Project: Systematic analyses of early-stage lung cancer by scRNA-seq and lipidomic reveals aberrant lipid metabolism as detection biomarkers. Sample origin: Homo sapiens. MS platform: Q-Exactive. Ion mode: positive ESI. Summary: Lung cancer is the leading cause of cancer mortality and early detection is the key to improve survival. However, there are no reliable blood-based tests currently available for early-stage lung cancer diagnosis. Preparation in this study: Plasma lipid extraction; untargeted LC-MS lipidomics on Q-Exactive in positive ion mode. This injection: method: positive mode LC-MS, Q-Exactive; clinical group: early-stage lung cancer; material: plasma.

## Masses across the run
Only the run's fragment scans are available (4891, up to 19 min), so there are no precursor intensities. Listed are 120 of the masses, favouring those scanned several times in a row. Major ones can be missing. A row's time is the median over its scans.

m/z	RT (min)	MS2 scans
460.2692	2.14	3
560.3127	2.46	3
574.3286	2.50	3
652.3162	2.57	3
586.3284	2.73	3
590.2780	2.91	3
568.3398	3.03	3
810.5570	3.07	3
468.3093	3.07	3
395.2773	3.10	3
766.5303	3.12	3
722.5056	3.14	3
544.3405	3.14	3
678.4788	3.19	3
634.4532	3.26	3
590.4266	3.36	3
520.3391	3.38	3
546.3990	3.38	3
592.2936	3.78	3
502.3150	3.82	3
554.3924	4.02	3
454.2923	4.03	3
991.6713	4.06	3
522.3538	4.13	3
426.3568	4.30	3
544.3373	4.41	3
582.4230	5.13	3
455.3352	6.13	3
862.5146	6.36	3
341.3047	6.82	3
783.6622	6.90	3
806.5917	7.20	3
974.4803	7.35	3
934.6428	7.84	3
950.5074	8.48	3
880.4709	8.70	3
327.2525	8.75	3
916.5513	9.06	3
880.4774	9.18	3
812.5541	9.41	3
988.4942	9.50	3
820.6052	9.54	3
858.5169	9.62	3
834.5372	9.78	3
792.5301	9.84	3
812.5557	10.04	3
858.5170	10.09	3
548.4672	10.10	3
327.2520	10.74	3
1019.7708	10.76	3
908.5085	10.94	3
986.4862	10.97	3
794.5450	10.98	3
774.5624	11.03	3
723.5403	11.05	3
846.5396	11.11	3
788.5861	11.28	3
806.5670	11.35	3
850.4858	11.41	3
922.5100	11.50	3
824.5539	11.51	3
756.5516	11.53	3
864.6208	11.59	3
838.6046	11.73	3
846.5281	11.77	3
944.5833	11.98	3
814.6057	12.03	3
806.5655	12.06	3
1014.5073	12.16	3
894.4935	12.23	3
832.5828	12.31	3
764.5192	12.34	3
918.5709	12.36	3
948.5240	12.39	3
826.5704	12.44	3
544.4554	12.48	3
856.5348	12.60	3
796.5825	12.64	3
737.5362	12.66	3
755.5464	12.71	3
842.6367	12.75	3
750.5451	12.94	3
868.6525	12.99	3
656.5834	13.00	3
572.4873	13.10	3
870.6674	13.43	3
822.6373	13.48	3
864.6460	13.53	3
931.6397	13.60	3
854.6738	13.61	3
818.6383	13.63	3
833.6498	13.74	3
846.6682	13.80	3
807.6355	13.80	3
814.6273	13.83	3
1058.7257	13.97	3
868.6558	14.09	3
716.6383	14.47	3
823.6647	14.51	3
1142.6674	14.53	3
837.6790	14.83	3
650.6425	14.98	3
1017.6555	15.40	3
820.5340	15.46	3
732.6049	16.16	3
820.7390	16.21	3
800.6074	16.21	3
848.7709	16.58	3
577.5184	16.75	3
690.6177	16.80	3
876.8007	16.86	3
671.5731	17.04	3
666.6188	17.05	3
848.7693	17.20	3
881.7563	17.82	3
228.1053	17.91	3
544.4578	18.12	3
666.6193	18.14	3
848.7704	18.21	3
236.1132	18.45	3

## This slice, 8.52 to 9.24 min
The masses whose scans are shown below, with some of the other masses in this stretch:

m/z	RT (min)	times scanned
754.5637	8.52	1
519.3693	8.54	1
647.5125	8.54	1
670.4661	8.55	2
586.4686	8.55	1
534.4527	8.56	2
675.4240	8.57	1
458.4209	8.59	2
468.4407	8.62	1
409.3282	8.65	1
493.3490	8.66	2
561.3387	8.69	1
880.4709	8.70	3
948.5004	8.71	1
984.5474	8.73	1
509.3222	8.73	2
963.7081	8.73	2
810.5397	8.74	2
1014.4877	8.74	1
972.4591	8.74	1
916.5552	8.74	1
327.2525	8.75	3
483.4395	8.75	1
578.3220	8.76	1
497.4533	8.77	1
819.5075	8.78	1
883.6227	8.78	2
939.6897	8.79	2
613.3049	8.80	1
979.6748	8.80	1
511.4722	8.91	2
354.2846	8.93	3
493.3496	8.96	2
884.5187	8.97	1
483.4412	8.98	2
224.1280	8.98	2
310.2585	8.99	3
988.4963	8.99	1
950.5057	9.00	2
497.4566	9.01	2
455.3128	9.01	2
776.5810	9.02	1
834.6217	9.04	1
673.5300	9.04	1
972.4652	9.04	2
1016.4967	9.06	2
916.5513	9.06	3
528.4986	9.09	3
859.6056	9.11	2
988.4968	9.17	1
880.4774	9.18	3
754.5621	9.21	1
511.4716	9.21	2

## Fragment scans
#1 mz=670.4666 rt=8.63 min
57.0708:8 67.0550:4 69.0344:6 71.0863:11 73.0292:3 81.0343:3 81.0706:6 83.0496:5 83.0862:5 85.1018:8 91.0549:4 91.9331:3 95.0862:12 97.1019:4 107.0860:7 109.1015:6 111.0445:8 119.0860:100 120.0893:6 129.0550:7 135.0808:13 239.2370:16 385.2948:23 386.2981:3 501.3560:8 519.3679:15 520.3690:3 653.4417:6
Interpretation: Likely formula C40H60O7 ([M+NH4]+, ion C40H64NO7+).
Peak assignments: 653.4417: C40H61O7+; 519.3679: C31H51O6+; 501.3560: C31H49O5+; 385.2948: C22H41O5+; 239.2370: C16H31O+; 135.0808: C9H11O+; 129.0550: C6H9O3+; 119.0860: C9H11+; 111.0445: C6H7O2+; 109.1015: C8H13+; 107.0860: C8H11+; 95.0862: C7H11+; 85.1018: C6H13+; 83.0862: C6H11+; 83.0496: C5H7O+; 81.0706: C6H9+; 71.0863: C5H11+; 69.0344: C4H5O+; 67.0550: C5H7+; 57.0708: C4H9+

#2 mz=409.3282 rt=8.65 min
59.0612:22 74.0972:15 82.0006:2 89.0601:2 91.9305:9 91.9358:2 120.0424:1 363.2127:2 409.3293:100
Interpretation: Low-mass fragments fit 89.0601 C4H9O2+, 74.0972 C4H12N+, 59.0612 C2H7N2+.

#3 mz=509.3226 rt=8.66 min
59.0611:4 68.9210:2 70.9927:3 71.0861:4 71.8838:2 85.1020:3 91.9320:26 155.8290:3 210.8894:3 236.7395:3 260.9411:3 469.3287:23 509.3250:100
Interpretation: The ion is C27H50KO6+. Another ion of the same compound would help confirm this.

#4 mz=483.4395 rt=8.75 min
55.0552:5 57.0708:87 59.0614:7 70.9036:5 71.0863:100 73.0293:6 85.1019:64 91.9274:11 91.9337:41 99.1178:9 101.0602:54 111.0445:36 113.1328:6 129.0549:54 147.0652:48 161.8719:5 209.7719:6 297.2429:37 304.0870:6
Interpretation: Likely formula C30H58O4 ([M+H]+, ion C30H59O4+). Class: Fatty Acyls.
Peak assignments: 297.2429: C18H33O3+; 147.0652: C6H11O4+; 129.0549: C6H9O3+; 113.1328: C8H17+; 111.0445: C6H7O2+; 101.0602: C5H9O2+; 99.1178: C7H15+; 85.1019: C6H13+; 73.0293: C3H5O2+; 71.0863: C5H11+; 57.0708: C4H9+; 55.0552: C4H7+
Ranked candidates for C30H58O4 [M+H]+: bis(10-methylundecyl) hexanedioate, CC(C)CCCCCCCCCOC(=O)CCCCC(=O)OCCCCCCCCCC(C)C (0.24); didodecyl hexanedioate, CCCCCCCCCCCCOC(=O)CCCCC(=O)OCCCCCCCCCCCC (0.09); bis(2-ethyldecyl) hexanedioate, CCCCCCCCC(CC)COC(=O)CCCCC(=O)OCC(CC)CCCCCCCC (0.05); bis(2-butyloctyl) hexanedioate, CCCCCCC(CCCC)COC(=O)CCCCC(=O)OCC(CCCC)CCCCCC (0.04); none of these (0.58)

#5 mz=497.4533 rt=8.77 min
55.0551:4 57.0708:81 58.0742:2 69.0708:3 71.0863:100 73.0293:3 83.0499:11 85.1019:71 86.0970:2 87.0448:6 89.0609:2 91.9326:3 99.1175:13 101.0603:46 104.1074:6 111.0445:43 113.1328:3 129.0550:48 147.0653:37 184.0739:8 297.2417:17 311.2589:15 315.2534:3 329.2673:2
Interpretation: The ion is C31H61O4+.
Peak assignments: 311.2589: C19H35O3+; 297.2417: C18H33O3+; 147.0653: C6H11O4+; 129.0550: C6H9O3+; 111.0445: C6H7O2+; 101.0603: C5H9O2+; 99.1175: C7H15+; 87.0448: C4H7O2+; 85.1019: C6H13+; 83.0499: C5H7O+; 71.0863: C5H11+; 57.0708: C4H9+

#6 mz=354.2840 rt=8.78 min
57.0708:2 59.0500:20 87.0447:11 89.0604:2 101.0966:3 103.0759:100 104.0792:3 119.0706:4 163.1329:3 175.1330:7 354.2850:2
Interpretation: Likely formula C17H36O6 ([M+NH4]+, ion C17H40NO6+). Class: Organooxygen compounds.
Peak assignments: 354.2850: C17H40NO6+ precursor; 175.1330: C9H19O3+; 103.0759: C5H11O2+; 87.0447: C4H7O2+; 59.0500: C3H7O+
Ranked candidates for C17H36O6 [M+NH4]+: CCCCOCCOCCOCOCCOCCOCCCC (0.42); none of these (0.58)

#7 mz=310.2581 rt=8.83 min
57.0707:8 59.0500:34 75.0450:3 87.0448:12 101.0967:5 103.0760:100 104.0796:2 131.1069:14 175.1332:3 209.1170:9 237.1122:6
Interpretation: Likely formula C15H32O5 ([M+NH4]+, ion C15H36NO5+).
Peak assignments: 131.1069: C7H15O2+; 103.0760: C5H11O2+; 101.0967: C6H13O+; 87.0448: C4H7O2+; 59.0500: C3H7O+; 57.0707: C4H9+
Ranked candidates for C15H32O5 [M+NH4]+: CCCCOCCOCCOCOCCOCCCC (in silico) (0.19); none of these (0.81)

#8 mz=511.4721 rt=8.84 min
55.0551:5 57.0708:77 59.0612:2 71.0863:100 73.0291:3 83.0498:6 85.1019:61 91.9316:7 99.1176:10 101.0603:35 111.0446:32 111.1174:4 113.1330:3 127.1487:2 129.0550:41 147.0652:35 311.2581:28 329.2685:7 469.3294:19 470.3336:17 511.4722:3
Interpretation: The ion is C32H63O4+. Class: Fatty Acyls.
Peak assignments: 511.4722: C32H63O4+ precursor; 329.2685: C19H37O4+; 311.2581: C19H35O3+; 147.0652: C6H11O4+; 129.0550: C6H9O3+; 111.0446: C6H7O2+; 101.0603: C5H9O2+; 99.1176: C7H15+; 85.1019: C6H13+; 83.0498: C5H7O+; 71.0863: C5H11+; 57.0708: C4H9+; 55.0551: C4H7+

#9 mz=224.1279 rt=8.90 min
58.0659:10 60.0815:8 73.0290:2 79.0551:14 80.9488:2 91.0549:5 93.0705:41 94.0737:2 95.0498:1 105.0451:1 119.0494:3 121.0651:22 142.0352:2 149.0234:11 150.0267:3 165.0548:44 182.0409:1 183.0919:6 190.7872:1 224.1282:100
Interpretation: The ion is C12H18NO3+.
Peak assignments: 224.1282: C12H18NO3+ precursor; 165.0548: C9H9O3+; 121.0651: C8H9O+; 119.0494: C8H7O+; 93.0705: C7H9+; 91.0549: C7H7+; 79.0551: C6H7+; 60.0815: C3H10N+; 58.0659: C3H8N+
Ranked candidates for C12H18NO3 [M]+: tyrosine betaine, C[N+](C)(C)C(Cc1ccc(O)cc1)C(=O)O (0.10); C[N+](C)(C)CC(OC(=O)O)c1ccccc1 (in silico) (0.05); none of these (0.85)

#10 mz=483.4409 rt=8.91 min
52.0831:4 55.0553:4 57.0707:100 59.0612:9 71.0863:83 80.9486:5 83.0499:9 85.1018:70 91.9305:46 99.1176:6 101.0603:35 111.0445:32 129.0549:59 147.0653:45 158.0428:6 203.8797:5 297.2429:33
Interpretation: Likely formula C30H58O4 ([M+H]+, ion C30H59O4+).
Peak assignments: 297.2429: C18H33O3+; 147.0653: C6H11O4+; 129.0549: C6H9O3+; 111.0445: C6H7O2+; 101.0603: C5H9O2+; 99.1176: C7H15+; 85.1018: C6H13+; 83.0499: C5H7O+; 71.0863: C5H11+; 57.0707: C4H9+; 55.0553: C4H7+
Ranked candidates for C30H58O4 [M+H]+: bis(10-methylundecyl) hexanedioate, CC(C)CCCCCCCCCOC(=O)CCCCC(=O)OCCCCCCCCCC(C)C (0.24); didodecyl hexanedioate, CCCCCCCCCCCCOC(=O)CCCCC(=O)OCCCCCCCCCCCC (0.09); bis(2-ethyldecyl) hexanedioate, CCCCCCCCC(CC)COC(=O)CCCCC(=O)OCC(CC)CCCCCCCC (0.05); bis(2-butyloctyl) hexanedioate, CCCCCCC(CCCC)COC(=O)CCCCC(=O)OCC(CCCC)CCCCCC (0.04); none of these (0.58)

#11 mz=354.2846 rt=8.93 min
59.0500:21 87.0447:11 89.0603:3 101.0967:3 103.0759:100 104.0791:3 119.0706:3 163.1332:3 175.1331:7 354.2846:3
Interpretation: Likely formula C17H36O6 ([M+NH4]+, ion C17H40NO6+).
Peak assignments: 354.2846: C17H40NO6+ precursor; 175.1331: C9H19O3+; 103.0759: C5H11O2+; 87.0447: C4H7O2+; 59.0500: C3H7O+
Ranked candidates for C17H36O6 [M+NH4]+: CCCCOCCOCCOCOCCOCCOCCCC (0.42); none of these (0.58)

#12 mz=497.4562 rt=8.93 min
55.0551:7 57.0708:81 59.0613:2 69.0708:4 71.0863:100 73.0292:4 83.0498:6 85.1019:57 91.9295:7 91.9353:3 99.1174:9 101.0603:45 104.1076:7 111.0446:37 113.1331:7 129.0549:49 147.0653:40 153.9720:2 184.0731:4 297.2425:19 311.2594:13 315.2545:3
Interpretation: The ion is C31H61O4+. Class: Fatty Acyls.
Peak assignments: 311.2594: C19H35O3+; 297.2425: C18H33O3+; 147.0653: C6H11O4+; 129.0549: C6H9O3+; 113.1331: C8H17+; 111.0446: C6H7O2+; 101.0603: C5H9O2+; 99.1174: C7H15+; 85.1019: C6H13+; 83.0498: C5H7O+; 71.0863: C5H11+; 57.0708: C4H9+; 55.0551: C4H7+

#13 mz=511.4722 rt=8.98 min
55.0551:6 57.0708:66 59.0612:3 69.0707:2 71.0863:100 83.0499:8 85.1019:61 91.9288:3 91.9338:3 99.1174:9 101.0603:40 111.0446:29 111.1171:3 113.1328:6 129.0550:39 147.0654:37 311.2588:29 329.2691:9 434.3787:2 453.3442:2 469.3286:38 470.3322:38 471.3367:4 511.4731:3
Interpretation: The ion is C32H63O4+. Class: Fatty Acyls.
Peak assignments: 511.4731: C32H63O4+ precursor; 329.2691: C19H37O4+; 311.2588: C19H35O3+; 147.0654: C6H11O4+; 129.0550: C6H9O3+; 113.1328: C8H17+; 111.0446: C6H7O2+; 101.0603: C5H9O2+; 99.1174: C7H15+; 85.1019: C6H13+; 83.0499: C5H7O+; 71.0863: C5H11+; 57.0708: C4H9+; 55.0551: C4H7+

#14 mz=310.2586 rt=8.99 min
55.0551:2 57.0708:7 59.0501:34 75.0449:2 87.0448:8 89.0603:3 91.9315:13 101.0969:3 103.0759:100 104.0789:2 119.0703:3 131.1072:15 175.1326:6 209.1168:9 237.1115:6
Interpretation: Likely formula C15H32O5 ([M+NH4]+, ion C15H36NO5+). Class: Organooxygen compounds.
Peak assignments: 131.1072: C7H15O2+; 103.0759: C5H11O2+; 87.0448: C4H7O2+; 59.0501: C3H7O+; 57.0708: C4H9+
Ranked candidates for C15H32O5 [M+NH4]+: CCCCOCCOCCOCOCCOCCCC (in silico) (0.19); none of these (0.81)

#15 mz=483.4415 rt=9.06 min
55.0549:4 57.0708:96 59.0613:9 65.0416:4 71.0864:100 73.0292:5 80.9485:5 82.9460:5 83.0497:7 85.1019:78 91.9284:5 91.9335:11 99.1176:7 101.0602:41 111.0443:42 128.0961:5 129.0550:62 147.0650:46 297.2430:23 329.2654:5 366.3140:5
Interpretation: Likely formula C30H58O4 ([M+H]+, ion C30H59O4+). Class: Fatty Acyls.
Peak assignments: 297.2430: C18H33O3+; 147.0650: C6H11O4+; 129.0550: C6H9O3+; 111.0443: C6H7O2+; 101.0602: C5H9O2+; 99.1176: C7H15+; 85.1019: C6H13+; 83.0497: C5H7O+; 73.0292: C3H5O2+; 71.0864: C5H11+; 57.0708: C4H9+; 55.0549: C4H7+
Ranked candidates for C30H58O4 [M+H]+: bis(10-methylundecyl) hexanedioate, CC(C)CCCCCCCCCOC(=O)CCCCC(=O)OCCCCCCCCCC(C)C (0.24); didodecyl hexanedioate, CCCCCCCCCCCCOC(=O)CCCCC(=O)OCCCCCCCCCCCC (0.09); bis(2-ethyldecyl) hexanedioate, CCCCCCCCC(CC)COC(=O)CCCCC(=O)OCC(CC)CCCCCCCC (0.05); bis(2-butyloctyl) hexanedioate, CCCCCCC(CCCC)COC(=O)CCCCC(=O)OCC(CCCC)CCCCCC (0.04); none of these (0.58)

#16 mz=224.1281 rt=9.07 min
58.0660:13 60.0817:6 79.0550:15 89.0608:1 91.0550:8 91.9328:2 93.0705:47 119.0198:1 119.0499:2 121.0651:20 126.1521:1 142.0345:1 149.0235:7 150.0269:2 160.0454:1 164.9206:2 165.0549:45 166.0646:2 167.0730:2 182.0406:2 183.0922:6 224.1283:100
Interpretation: The ion is C12H18NO3+.
Peak assignments: 224.1283: C12H18NO3+ precursor; 165.0549: C9H9O3+; 121.0651: C8H9O+; 119.0499: C8H7O+; 93.0705: C7H9+; 91.0550: C7H7+; 79.0550: C6H7+; 60.0817: C3H10N+; 58.0660: C3H8N+
Ranked candidates for C12H18NO3 [M]+: tyrosine betaine, C[N+](C)(C)C(Cc1ccc(O)cc1)C(=O)O (0.10); C[N+](C)(C)CC(OC(=O)O)c1ccccc1 (in silico) (0.05); none of these (0.85)

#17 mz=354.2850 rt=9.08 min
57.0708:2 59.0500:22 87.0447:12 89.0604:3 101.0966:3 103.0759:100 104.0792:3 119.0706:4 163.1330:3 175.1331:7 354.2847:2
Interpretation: Likely formula C17H36O6 ([M+NH4]+, ion C17H40NO6+). Class: Organooxygen compounds.
Peak assignments: 354.2847: C17H40NO6+ precursor; 175.1331: C9H19O3+; 103.0759: C5H11O2+; 87.0447: C4H7O2+; 59.0500: C3H7O+
Ranked candidates for C17H36O6 [M+NH4]+: CCCCOCCOCCOCOCCOCCOCCCC (0.42); none of these (0.58)

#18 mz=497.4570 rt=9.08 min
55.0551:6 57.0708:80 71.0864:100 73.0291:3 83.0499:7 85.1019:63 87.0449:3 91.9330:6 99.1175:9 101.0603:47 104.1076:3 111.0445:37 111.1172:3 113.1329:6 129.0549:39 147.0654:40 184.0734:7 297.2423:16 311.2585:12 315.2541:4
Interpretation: The ion is C31H61O4+.
Peak assignments: 311.2585: C19H35O3+; 297.2423: C18H33O3+; 147.0654: C6H11O4+; 129.0549: C6H9O3+; 113.1329: C8H17+; 111.0445: C6H7O2+; 101.0603: C5H9O2+; 99.1175: C7H15+; 85.1019: C6H13+; 83.0499: C5H7O+; 71.0864: C5H11+; 57.0708: C4H9+; 55.0551: C4H7+

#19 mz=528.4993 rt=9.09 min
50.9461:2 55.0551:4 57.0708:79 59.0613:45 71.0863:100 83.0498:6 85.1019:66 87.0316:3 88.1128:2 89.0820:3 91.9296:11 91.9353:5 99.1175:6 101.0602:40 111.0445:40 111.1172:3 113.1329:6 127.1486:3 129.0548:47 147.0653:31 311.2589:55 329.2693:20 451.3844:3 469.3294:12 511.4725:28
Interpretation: Likely formula C32H62O4 ([M+NH4]+, ion C32H66NO4+).
Peak assignments: 511.4725: C32H63O4+; 329.2693: C19H37O4+; 147.0653: C6H11O4+; 129.0548: C6H9O3+; 113.1329: C8H17+; 111.0445: C6H7O2+; 101.0602: C5H9O2+; 99.1175: C7H15+; 85.1019: C6H13+; 83.0498: C5H7O+; 71.0863: C5H11+; 57.0708: C4H9+
Ranked candidates for C32H62O4 [M+NH4]+: bis(11-methyldodecyl) hexanedioate, CC(C)CCCCCCCCCCOC(=O)CCCCC(=O)OCCCCCCCCCCC(C)C (0.23); ditridecyl hexanedioate, CCCCCCCCCCCCCOC(=O)CCCCC(=O)OCCCCCCCCCCCCC (0.06); bis(3-butylnonyl) hexanedioate, CCCCCCC(CCCC)CCOC(=O)CCCCC(=O)OCCC(CCCC)CCCCCC (0.05); none of these (0.66)

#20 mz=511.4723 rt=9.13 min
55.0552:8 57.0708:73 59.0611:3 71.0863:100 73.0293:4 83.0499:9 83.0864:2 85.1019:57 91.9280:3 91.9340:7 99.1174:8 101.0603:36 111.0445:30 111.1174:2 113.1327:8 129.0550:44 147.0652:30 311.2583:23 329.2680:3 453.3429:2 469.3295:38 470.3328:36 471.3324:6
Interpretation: The ion is C32H63O4+.
Peak assignments: 311.2583: C19H35O3+; 147.0652: C6H11O4+; 129.0550: C6H9O3+; 113.1327: C8H17+; 111.0445: C6H7O2+; 101.0603: C5H9O2+; 99.1174: C7H15+; 85.1019: C6H13+; 83.0499: C5H7O+; 71.0863: C5H11+; 57.0708: C4H9+; 55.0552: C4H7+

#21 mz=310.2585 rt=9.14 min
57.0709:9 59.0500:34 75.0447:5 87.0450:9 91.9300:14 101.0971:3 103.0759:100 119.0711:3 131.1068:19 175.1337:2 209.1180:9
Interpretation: Likely formula C15H32O5 ([M+NH4]+, ion C15H36NO5+). Class: Organooxygen compounds.
Peak assignments: 131.1068: C7H15O2+; 103.0759: C5H11O2+; 87.0450: C4H7O2+; 75.0447: C3H7O2+; 59.0500: C3H7O+; 57.0709: C4H9+
Ranked candidates for C15H32O5 [M+NH4]+: CCCCOCCOCCOCOCCOCCCC (in silico) (0.19); none of these (0.81)

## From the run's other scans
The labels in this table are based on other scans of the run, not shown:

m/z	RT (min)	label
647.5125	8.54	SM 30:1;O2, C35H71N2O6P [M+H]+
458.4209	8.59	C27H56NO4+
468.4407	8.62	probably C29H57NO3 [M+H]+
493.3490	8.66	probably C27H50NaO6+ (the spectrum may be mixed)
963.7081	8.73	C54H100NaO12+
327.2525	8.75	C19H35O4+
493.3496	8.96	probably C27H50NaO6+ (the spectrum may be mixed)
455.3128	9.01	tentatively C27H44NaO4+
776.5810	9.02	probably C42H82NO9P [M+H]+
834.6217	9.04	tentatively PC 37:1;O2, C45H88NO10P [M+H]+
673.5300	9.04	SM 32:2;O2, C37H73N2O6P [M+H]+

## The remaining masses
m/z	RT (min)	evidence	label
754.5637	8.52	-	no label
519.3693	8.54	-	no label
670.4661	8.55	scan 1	probably C40H60O7 [M+NH4]+
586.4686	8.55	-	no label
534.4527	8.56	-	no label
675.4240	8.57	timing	probably [M+Na]+ of the molecule that gives 670.4661 (C40H60O7)
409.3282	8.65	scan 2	no label
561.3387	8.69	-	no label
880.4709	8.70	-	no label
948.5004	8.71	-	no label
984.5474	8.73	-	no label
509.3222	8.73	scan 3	probably C27H50KO6+
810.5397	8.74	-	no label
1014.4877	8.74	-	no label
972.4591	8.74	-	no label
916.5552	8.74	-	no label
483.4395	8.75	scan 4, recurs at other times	probably C30H58O4 [M+H]+ (perhaps background, or a peak's tail)
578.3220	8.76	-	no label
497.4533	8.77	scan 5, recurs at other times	C31H61O4+ (perhaps background, or a peak's tail)
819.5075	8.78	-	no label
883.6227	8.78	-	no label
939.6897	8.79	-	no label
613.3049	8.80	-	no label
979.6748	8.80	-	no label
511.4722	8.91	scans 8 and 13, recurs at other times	C32H63O4+ (perhaps background, or a peak's tail)
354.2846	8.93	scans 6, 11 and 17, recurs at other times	probably C17H36O6 [M+NH4]+ (perhaps background, or a peak's tail)
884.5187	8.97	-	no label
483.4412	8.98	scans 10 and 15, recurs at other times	probably C30H58O4 [M+H]+ (perhaps background, or a peak's tail)
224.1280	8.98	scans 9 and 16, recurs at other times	C12H18NO3+ (perhaps background, or a peak's tail)
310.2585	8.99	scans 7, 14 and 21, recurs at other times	probably C15H32O5 [M+NH4]+ (perhaps background, or a peak's tail)
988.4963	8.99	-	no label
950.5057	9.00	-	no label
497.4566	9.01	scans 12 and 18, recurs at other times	C31H61O4+ (perhaps background, or a peak's tail)
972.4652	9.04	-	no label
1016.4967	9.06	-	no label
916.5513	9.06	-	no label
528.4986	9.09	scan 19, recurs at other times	probably C32H62O4 [M+NH4]+ (perhaps background, or a peak's tail)
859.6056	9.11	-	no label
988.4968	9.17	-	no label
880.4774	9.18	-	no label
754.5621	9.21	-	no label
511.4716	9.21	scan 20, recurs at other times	C32H63O4+ (perhaps background, or a peak's tail)

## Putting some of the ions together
- At 8.55 min, 2 masses probably come from one molecule, C40H60O7: 670.4661 [M+NH4]+ and 675.4240 [M+Na]+.